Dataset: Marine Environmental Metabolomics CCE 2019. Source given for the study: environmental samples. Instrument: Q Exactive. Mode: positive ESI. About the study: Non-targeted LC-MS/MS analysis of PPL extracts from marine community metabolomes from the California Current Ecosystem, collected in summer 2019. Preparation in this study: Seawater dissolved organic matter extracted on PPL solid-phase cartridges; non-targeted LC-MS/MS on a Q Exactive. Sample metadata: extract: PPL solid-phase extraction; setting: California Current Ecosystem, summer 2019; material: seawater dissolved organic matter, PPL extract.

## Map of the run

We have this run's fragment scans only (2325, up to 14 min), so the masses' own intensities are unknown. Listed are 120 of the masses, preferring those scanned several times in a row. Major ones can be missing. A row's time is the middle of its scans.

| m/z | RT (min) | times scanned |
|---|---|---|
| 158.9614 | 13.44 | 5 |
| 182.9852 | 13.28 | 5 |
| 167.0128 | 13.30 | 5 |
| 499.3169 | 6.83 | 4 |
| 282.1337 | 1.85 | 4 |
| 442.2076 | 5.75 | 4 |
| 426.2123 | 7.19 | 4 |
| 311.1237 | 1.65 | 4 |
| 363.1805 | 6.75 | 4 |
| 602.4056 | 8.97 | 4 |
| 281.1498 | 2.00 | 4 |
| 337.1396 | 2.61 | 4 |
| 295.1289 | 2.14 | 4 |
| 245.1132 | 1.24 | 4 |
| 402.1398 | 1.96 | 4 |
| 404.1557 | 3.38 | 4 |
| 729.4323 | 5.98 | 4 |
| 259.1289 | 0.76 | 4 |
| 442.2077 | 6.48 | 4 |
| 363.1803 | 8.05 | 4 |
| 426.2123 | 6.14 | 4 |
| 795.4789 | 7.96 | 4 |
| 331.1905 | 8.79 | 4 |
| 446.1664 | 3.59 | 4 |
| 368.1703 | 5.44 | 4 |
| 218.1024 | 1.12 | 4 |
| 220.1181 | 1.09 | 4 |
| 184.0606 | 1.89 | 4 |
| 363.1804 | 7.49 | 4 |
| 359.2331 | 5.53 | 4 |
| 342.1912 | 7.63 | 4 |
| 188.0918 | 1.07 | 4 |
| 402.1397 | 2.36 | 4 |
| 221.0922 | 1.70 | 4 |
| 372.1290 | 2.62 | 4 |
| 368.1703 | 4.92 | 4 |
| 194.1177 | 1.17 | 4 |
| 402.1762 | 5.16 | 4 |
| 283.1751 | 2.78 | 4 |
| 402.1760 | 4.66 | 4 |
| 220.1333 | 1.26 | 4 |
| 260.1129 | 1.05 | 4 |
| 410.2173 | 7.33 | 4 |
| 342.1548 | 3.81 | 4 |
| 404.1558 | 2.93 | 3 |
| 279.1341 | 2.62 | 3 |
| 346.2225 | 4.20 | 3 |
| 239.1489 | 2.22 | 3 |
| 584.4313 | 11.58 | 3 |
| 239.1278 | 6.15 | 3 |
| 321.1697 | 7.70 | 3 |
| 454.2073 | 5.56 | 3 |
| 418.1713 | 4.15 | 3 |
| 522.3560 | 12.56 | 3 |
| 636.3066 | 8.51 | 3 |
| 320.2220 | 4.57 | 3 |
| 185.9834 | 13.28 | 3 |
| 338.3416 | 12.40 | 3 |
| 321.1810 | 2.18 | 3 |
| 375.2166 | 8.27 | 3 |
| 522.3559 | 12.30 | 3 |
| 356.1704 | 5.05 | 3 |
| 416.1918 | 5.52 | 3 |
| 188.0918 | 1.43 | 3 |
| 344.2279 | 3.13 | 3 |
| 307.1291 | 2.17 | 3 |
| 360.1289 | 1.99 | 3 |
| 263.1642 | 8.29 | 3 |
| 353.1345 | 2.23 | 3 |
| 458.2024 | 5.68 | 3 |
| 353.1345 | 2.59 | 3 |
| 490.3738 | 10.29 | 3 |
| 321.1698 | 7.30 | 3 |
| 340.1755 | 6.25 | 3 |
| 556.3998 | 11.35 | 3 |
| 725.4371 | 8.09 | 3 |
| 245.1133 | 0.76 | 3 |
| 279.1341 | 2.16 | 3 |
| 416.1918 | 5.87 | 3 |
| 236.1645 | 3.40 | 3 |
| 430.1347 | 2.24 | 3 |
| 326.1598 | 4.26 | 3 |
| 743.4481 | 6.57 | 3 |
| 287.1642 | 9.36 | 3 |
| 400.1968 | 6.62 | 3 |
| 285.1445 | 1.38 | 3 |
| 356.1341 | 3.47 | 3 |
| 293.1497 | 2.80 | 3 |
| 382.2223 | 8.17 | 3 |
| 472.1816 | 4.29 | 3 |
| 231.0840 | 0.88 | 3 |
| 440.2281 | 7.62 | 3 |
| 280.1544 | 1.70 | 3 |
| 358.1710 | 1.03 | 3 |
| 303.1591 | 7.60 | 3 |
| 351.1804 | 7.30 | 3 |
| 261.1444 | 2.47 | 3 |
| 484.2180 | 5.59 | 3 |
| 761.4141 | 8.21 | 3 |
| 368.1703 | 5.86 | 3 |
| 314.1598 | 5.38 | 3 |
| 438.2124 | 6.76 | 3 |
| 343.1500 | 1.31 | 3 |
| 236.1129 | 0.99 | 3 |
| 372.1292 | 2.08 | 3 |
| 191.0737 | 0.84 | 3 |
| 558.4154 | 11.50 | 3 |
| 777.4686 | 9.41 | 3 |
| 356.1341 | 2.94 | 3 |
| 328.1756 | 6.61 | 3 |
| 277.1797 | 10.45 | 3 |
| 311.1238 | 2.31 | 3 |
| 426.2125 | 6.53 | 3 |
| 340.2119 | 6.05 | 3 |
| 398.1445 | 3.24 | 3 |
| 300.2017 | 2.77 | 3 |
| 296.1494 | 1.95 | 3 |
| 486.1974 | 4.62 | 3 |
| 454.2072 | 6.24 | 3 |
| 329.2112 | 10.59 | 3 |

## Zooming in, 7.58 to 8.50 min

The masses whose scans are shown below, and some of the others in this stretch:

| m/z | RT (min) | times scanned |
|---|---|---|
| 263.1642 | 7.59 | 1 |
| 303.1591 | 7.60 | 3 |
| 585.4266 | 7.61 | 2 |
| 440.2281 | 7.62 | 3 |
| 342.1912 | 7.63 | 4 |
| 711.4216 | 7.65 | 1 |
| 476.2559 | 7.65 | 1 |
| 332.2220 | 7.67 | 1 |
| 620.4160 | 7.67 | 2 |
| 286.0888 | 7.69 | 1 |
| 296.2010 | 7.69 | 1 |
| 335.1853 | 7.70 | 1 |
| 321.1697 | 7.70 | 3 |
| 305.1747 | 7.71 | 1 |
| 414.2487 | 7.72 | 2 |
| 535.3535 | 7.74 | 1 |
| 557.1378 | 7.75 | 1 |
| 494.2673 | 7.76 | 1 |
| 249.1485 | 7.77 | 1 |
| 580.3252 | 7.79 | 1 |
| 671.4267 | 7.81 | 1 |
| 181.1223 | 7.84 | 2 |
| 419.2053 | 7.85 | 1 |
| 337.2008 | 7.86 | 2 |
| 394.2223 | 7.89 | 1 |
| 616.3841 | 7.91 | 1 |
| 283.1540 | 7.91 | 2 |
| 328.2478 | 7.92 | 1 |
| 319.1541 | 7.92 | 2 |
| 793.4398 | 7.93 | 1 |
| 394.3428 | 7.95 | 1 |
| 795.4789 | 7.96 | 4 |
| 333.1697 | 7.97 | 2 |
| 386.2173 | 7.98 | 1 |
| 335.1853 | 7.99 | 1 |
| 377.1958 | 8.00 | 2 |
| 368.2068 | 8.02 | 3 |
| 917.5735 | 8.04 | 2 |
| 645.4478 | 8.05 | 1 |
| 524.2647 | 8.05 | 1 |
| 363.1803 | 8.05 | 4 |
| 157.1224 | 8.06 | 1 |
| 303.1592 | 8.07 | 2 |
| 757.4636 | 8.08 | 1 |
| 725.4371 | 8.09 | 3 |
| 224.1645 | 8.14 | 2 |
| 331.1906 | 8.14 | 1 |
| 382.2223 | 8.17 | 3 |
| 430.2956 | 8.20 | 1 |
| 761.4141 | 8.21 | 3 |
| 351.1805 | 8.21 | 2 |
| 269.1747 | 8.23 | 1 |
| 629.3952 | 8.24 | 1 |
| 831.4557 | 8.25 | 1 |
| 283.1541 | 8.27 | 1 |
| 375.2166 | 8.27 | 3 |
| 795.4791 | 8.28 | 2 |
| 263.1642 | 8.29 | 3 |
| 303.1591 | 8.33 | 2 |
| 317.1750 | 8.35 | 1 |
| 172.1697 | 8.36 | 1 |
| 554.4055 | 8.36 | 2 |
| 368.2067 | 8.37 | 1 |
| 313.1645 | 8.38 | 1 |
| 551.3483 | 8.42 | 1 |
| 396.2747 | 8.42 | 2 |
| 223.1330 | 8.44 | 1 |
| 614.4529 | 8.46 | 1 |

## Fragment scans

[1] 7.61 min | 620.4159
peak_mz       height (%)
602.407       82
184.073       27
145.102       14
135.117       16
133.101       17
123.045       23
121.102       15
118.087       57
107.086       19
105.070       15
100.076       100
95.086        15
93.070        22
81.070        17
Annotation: The ion is C35H58NO8+. Estimated probability 0.94.
Assigned peaks:
- 602.407 C35H56NO7+ loss of H2O
- 135.117 C10H15+
- 123.045 C7H7O2+
- 121.102 C9H13+
- 118.087 C5H12NO2+
- 107.086 C8H11+
- 105.070 C8H9+
- 100.076 C5H10NO+
- 95.086 C7H11+
- 93.070 C7H9+
- 81.070 C6H9+

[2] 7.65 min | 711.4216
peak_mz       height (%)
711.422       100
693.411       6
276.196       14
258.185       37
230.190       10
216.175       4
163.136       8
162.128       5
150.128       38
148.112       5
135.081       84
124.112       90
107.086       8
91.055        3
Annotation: Candidate ion formulas, none certain: C40H59N2O9+ 0.75. The first would be C40H58N2O9 as [M+H]+. If C40H59N2O9+: fragments: 693.411 C40H57N2O8+, 276.196 C17H26NO2+, 258.185 C17H24NO+, 230.190 C16H24N+, 162.128 C11H16N+, 150.128 C10H16N+, 148.112 C10H14N+, 135.081 C9H11O+, 124.112 C8H14N+, 107.086 C8H11+. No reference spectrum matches.

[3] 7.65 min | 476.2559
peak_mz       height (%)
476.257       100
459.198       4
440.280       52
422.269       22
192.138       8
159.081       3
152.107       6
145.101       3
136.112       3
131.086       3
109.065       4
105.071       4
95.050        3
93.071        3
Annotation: Precursor loses HCl to 440.280. Low-mass fragments fit 131.086 C10H11+, 109.065 C7H9O+, 105.071 C8H9+, 95.050 C6H7O+, 93.071 C7H9+. No formula scored well. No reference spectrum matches.

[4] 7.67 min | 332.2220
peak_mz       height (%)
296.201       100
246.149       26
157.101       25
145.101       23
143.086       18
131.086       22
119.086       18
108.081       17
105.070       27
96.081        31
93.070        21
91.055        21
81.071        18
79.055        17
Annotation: The ion is C20H30NO3+. Estimated probability 1.00.
Assigned peaks:
- 296.201 C20H26NO+ loss of 2 H2O
- 246.149 C15H20NO2+ loss of C5H10O
- 157.101 C12H13+
- 143.086 C11H11+
- 131.086 C10H11+
- 119.086 C9H11+
- 108.081 C7H10N+
- 105.070 C8H9+
- 96.081 C6H10N+
- 93.070 C7H9+
- 91.055 C7H7+
- 81.071 C6H9+
- 79.055 C6H7+

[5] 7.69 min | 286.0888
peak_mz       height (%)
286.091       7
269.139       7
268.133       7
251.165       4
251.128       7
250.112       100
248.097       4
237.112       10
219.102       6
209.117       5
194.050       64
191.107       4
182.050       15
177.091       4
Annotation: Best ion formula, uncertain: C11H17ClN5S+. Estimated probability 0.86.
Assigned peaks:
- 286.091 C11H17ClN5S+ precursor
- 250.112 C11H16N5S+ loss of HCl
- 194.050 C7H8N5S+ loss of C4H9Cl
- 182.050 C6H8N5S+
- 177.091 C6H14ClN4+

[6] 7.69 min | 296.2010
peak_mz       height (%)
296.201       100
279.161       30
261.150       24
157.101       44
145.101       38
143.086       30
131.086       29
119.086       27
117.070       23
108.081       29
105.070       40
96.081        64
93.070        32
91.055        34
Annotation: The ion is C20H26NO+. This ion alone may not settle the call. Estimated probability 0.96.
Assigned peaks:
- 296.201 C20H26NO+ precursor
- 157.101 C12H13+
- 143.086 C11H11+
- 131.086 C10H11+
- 119.086 C9H11+
- 117.070 C9H9+
- 108.081 C7H10N+
- 105.070 C8H9+
- 96.081 C6H10N+
- 93.070 C7H9+
- 91.055 C7H7+

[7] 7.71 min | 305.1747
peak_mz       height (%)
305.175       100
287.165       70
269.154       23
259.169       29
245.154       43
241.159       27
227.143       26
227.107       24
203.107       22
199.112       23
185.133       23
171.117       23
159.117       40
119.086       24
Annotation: The ion is C18H25O4+. Estimated probability 1.00.
Assigned peaks:
- 305.175 C18H25O4+ precursor
- 287.165 C18H23O3+ loss of H2O
- 269.154 C18H21O2+ loss of 2 H2O
- 245.154 C16H21O2+ loss of C2H4O2
- 241.159 C17H21O+ loss of CH2O2 + H2O
- 227.143 C16H19O+ loss of C2H6O3
- 227.107 C15H15O2+
- 203.107 C13H15O2+
- 199.112 C14H15O+
- 185.133 C14H17+
- 171.117 C13H15+
- 159.117 C12H15+
- 119.086 C9H11+

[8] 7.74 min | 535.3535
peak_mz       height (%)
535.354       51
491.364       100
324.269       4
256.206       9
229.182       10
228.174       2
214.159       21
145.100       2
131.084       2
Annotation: Best ion formula, uncertain: C33H47N2O4+. Estimated probability 0.85.
Assigned peaks:
- 535.354 C33H47N2O4+ precursor
- 491.364 C32H47N2O2+ loss of CO2
- 256.206 C18H26N+
- 229.182 C16H23N+•
- 214.159 C15H20N+

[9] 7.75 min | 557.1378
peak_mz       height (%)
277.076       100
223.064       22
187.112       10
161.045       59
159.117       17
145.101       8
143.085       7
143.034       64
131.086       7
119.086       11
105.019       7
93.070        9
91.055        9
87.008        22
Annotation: Low-mass fragments fit 159.117 C12H15+, 143.034 C6H7O4+, 131.086 C10H11+, 119.086 C9H11+, 105.019 C3H5O4+, 93.070 C7H9+, 91.055 C7H7+, 87.008 C3H3O3+. No formula scored well. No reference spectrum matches.

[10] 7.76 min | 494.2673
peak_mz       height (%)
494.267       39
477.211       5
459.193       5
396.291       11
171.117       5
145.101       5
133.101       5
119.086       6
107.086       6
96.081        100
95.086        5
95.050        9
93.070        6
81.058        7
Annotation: Precursor loses H3PO4 to 396.291. Candidate ion formulas, none certain: C26H41NO6P+ 0.60. The first would be C26H40NO6P as [M+H]+. If C26H41NO6P+: fragment formulas: 396.291 C26H38NO2+, 171.117 C13H15+, 119.086 C9H11+, 107.086 C8H11+, 96.081 C6H10N+, 95.086 C7H11+, 95.050 C6H7O+, 93.070 C7H9+. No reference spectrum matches.

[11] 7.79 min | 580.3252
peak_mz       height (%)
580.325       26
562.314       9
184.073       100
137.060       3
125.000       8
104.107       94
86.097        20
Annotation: Candidate ion formulas, none certain: C27H51NO10P+ 0.65. The first would be C27H50NO10P as [M+H]+. If C27H51NO10P+: peaks explained: 562.314 C27H49NO9P+, 184.073 C5H15NO4P+, 125.000 C2H6O4P+, 104.107 C5H14NO+, 86.097 C5H12N+. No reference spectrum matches.

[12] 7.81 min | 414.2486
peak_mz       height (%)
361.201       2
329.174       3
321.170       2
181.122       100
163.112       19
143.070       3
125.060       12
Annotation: Ion C21H36NO7+, likely [M+NH4]+ of C21H32O7; structure open. Estimated probability 0.76.
Assigned peaks:
- 181.122 C11H17O2+
- 163.112 C11H15O+
- 125.060 C7H9O2+

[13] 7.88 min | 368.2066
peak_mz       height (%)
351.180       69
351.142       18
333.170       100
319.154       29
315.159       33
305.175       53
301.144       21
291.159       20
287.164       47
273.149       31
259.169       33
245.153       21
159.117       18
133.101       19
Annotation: Ion C19H30NO6+, likely [M+NH4]+ of C19H26O6; structure open. Estimated probability 0.96.
Assigned peaks:
- 319.154 C18H23O5+
- 305.175 C18H25O4+ loss of CH5NO2
- 301.144 C18H21O4+
- 287.164 C18H23O3+
- 273.149 C17H21O3+
- 245.153 C16H21O2+
- 159.117 C12H15+

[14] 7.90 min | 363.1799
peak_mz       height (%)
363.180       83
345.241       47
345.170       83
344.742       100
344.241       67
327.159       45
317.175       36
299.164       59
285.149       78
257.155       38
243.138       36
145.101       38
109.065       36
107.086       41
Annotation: Ion C20H27O6+, likely [M+H]+ of C20H26O6; structure open. Estimated probability 0.95.
Assigned peaks:
- 363.180 C20H27O6+ precursor
- 327.159 C20H23O4+ loss of 2 H2O
- 317.175 C19H25O4+ loss of CH2O2
- 285.149 C18H21O3+ loss of C2H6O3
- 257.155 C17H21O2+
- 243.138 C16H19O2+
- 109.065 C7H9O+
- 107.086 C8H11+

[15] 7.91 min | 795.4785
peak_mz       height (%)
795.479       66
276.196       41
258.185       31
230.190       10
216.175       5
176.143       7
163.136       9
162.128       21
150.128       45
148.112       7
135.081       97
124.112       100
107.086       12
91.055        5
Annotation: Low-mass fragments fit 162.128 C11H16N+, 150.128 C10H16N+, 148.112 C10H14N+, 135.081 C9H11O+, 124.112 C8H14N+, 107.086 C8H11+, 91.055 C7H7+. No formula scored well. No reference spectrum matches.

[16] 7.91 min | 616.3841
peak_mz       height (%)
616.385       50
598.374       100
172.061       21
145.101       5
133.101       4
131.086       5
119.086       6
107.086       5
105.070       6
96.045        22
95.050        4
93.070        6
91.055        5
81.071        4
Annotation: The ion is C35H54NO8+. Estimated probability 0.98.
Assigned peaks:
- 616.385 C35H54NO8+ precursor
- 598.374 C35H52NO7+ loss of H2O
- 172.061 C7H10NO4+
- 131.086 C10H11+
- 119.086 C9H11+
- 107.086 C8H11+
- 105.070 C8H9+
- 96.045 C5H6NO+
- 93.070 C7H9+
- 91.055 C7H7+
- 81.071 C6H9+

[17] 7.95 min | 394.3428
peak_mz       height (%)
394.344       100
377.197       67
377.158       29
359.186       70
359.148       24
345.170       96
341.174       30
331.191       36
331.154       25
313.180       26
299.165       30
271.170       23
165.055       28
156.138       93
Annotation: Low-mass fragments fit 156.138 C9H18NO+. No formula scored well. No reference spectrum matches.

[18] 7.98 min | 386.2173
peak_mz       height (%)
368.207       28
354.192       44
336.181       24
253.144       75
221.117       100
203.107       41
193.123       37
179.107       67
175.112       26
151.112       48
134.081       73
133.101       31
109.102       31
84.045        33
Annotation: The ion is C19H32NO7+. Estimated probability 0.91.
Assigned peaks:
- 368.207 C19H30NO6+ loss of H2O
- 354.192 C18H28NO6+ loss of CH4O
- 336.181 C18H26NO5+
- 253.144 C14H21O4+
- 221.117 C13H17O3+
- 203.107 C13H15O2+
- 193.123 C12H17O2+
- 179.107 C11H15O2+
- 175.112 C12H15O+
- 151.112 C10H15O+
- 134.081 C5H12NO3+
- 109.102 C8H13+
- 84.045 C4H6NO+

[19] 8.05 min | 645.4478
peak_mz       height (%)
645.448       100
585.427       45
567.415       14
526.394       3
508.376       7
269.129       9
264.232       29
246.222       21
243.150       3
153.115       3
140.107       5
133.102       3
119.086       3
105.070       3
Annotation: The ion is C37H61N2O7+. Estimated probability 0.96.
Assigned peaks:
- 645.448 C37H61N2O7+ precursor
- 585.427 C35H57N2O5+ loss of C2H4O2
- 567.415 C32H57NO7+•
- 508.376 C30H52O6+•
- 269.129 C16H17N2O2+
- 264.232 C17H30NO+
- 246.222 C17H28N+
- 243.150 C15H19N2O+
- 140.107 C8H14NO+
- 119.086 C9H11+
- 105.070 C8H9+

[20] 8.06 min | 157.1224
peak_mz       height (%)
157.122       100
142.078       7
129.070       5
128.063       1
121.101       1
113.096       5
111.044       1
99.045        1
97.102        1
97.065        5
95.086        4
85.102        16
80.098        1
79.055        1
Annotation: The ion is C9H17O2+. Estimated probability 1.00.
Assigned peaks:
- 157.122 C9H17O2+ precursor
- 121.101 C9H13+ loss of 2 H2O
- 113.096 C7H13O+ loss of C2H4O
- 99.045 C5H7O2+ loss of C4H10
- 97.102 C7H13+ loss of C2H4O2
- 97.065 C6H9O+ loss of C3H8O
- 95.086 C7H11+ loss of C2H6O2
- 85.102 C6H13+ loss of C3H4O2
- 79.055 C6H7+

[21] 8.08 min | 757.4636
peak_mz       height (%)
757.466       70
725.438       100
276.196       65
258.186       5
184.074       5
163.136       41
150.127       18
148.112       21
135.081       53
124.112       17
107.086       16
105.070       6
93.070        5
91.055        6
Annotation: Low-mass fragments fit 148.112 C10H14N+, 135.081 C9H11O+, 124.112 C8H14N+, 107.086 C8H11+, 105.070 C8H9+, 91.055 C7H7+. Candidate ion formulas, none certain: C42H65N2O10+ 0.27. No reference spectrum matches.

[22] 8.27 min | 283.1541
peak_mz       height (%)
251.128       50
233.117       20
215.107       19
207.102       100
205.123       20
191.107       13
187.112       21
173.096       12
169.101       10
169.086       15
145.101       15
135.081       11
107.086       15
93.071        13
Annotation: Ion C15H23O5+, likely [M+H]+ of C15H22O5; structure open. Estimated probability 0.85.
Assigned peaks:
- 251.128 C14H19O4+ loss of CH4O
- 233.117 C14H17O3+
- 215.107 C14H15O2+
- 207.102 C12H15O3+ loss of C3H8O2
- 205.123 C13H17O2+ loss of C2H6O3
- 191.107 C12H15O2+ loss of C3H8O3
- 187.112 C13H15O+
- 173.096 C12H13O+
- 169.101 C13H13+
- 169.086 C9H13O3+
- 135.081 C9H11O+
- 107.086 C8H11+
- 93.071 C7H9+

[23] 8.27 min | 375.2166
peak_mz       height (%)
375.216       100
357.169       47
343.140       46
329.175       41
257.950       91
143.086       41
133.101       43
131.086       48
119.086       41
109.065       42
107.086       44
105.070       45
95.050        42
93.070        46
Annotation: The ion is C22H31O5+. Estimated probability 0.99.
Assigned peaks:
- 375.216 C22H31O5+ precursor
- 329.175 C20H25O4+ loss of C2H6O
- 143.086 C11H11+
- 131.086 C10H11+
- 119.086 C9H11+
- 109.065 C7H9O+
- 107.086 C8H11+
- 105.070 C8H9+
- 95.050 C6H7O+
- 93.070 C7H9+

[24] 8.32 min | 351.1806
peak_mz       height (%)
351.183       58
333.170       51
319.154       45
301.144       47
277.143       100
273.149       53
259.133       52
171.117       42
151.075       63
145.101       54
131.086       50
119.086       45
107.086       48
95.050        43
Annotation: The ion is C19H27O6+. Estimated probability 0.99.
Assigned peaks:
- 351.183 C19H27O6+ precursor
- 333.170 C19H25O5+ loss of H2O
- 319.154 C18H23O5+ loss of CH4O
- 301.144 C18H21O4+
- 273.149 C17H21O3+ loss of C2H6O3
- 259.133 C16H19O3+ loss of C3H8O3
- 171.117 C13H15+
- 151.075 C9H11O2+
- 131.086 C10H11+
- 119.086 C9H11+
- 107.086 C8H11+
- 95.050 C6H7O+

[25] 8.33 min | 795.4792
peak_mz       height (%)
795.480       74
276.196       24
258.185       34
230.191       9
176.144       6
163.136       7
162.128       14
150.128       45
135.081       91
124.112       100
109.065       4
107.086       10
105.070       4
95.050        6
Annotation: Low-mass fragments fit 150.128 C10H16N+, 135.081 C9H11O+, 124.112 C8H14N+, 107.086 C8H11+, 95.050 C6H7O+. No formula scored well. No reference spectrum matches.

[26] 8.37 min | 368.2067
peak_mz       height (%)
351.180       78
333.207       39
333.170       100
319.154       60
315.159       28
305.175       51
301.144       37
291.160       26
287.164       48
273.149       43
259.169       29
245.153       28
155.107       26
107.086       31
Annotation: Ion C19H30NO6+, likely [M+NH4]+ of C19H26O6; structure open. Estimated probability 0.96.
Assigned peaks:
- 351.180 C19H27O6+ loss of NH3
- 319.154 C18H23O5+
- 305.175 C18H25O4+ loss of CH5NO2
- 301.144 C18H21O4+
- 291.160 C17H23O4+ loss of C2H7NO2
- 287.164 C18H23O3+
- 273.149 C17H21O3+
- 259.169 C17H23O2+
- 155.107 C9H15O2+
- 107.086 C8H11+

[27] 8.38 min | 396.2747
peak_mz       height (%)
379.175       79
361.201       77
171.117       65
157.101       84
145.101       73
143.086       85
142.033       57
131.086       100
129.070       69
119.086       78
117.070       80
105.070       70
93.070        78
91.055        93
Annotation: Ion C22H38NO5+, likely [M+NH4]+ of C22H34O5; structure open. Estimated probability 0.85.
Assigned peaks:
- 171.117 C13H15+
- 157.101 C12H13+
- 143.086 C11H11+
- 131.086 C10H11+
- 129.070 C10H9+
- 119.086 C9H11+
- 117.070 C9H9+
- 105.070 C8H9+
- 93.070 C7H9+
- 91.055 C7H7+

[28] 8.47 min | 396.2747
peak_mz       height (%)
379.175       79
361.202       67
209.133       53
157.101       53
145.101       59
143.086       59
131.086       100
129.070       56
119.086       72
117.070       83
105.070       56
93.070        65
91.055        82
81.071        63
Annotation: Ion C22H38NO5+, likely [M+NH4]+ of C22H34O5; structure open. Estimated probability 0.86.
Assigned peaks:
- 209.133 C16H17+
- 157.101 C12H13+
- 143.086 C11H11+
- 131.086 C10H11+
- 129.070 C10H9+
- 119.086 C9H11+
- 117.070 C9H9+
- 105.070 C8H9+
- 93.070 C7H9+
- 91.055 C7H7+
- 81.071 C6H9+

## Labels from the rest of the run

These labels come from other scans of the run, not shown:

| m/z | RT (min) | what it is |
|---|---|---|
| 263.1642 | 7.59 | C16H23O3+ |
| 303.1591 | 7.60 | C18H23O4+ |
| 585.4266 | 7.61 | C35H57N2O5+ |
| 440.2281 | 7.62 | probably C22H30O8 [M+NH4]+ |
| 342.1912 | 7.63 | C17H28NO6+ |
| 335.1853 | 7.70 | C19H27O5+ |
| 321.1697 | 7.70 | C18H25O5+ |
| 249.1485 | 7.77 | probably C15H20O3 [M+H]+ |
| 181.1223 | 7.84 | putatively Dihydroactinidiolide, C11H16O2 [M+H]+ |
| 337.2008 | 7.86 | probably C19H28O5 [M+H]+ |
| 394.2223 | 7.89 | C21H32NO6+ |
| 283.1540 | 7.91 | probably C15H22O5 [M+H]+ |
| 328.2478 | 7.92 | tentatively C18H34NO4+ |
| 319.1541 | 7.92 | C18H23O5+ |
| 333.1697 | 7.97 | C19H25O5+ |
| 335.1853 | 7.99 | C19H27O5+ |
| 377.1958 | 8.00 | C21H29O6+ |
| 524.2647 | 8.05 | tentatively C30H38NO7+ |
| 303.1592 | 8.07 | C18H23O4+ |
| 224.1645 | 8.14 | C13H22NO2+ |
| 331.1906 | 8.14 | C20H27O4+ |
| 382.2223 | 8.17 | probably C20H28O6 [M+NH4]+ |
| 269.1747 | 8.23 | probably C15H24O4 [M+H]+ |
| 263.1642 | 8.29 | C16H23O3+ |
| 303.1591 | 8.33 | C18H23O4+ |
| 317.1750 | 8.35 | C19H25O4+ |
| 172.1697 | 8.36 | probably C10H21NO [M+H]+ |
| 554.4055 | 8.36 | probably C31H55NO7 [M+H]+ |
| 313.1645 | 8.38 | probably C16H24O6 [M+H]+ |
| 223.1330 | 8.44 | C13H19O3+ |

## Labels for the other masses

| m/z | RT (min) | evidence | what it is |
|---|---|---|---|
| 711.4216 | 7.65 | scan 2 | unknown |
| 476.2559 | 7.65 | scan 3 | unknown |
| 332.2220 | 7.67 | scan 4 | C20H30NO3+ |
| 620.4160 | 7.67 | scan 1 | C35H58NO8+ |
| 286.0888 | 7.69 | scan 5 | tentatively C11H17ClN5S+ |
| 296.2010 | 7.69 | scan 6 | probably C20H26NO+ |
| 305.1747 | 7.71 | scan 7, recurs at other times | C18H25O4+ (perhaps background, or a peak's tail) |
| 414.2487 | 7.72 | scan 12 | probably C21H32O7 [M+NH4]+ |
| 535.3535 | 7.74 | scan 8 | tentatively C33H47N2O4+ |
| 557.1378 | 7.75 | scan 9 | unknown |
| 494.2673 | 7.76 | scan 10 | unknown |
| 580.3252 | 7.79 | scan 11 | unknown |
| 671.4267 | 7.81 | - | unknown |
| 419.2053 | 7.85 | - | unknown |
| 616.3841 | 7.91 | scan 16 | C35H54NO8+ |
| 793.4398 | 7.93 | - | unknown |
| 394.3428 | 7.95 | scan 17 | unknown |
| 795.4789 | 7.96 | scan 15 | unknown |
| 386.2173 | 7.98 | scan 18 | C19H32NO7+ |
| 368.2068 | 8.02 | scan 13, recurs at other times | probably C19H26O6 [M+NH4]+ (perhaps background, or a peak's tail) |
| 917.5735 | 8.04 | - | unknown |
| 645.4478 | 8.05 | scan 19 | C37H61N2O7+ |
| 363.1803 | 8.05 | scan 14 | probably C20H26O6 [M+H]+ |
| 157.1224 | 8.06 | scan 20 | C9H17O2+ |
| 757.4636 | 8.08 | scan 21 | unknown |
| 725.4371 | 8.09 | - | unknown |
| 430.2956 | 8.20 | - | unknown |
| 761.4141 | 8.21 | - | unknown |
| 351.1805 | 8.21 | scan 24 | C19H27O6+ |
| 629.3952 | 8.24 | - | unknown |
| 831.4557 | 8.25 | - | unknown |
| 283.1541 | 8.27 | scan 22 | probably C15H22O5 [M+H]+ |
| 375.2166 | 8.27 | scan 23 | C22H31O5+ |
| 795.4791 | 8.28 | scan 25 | unknown |
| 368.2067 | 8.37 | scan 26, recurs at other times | probably C19H26O6 [M+NH4]+ (perhaps background, or a peak's tail) |
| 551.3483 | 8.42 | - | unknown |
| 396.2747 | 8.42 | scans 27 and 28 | probably C22H34O5 [M+NH4]+ |
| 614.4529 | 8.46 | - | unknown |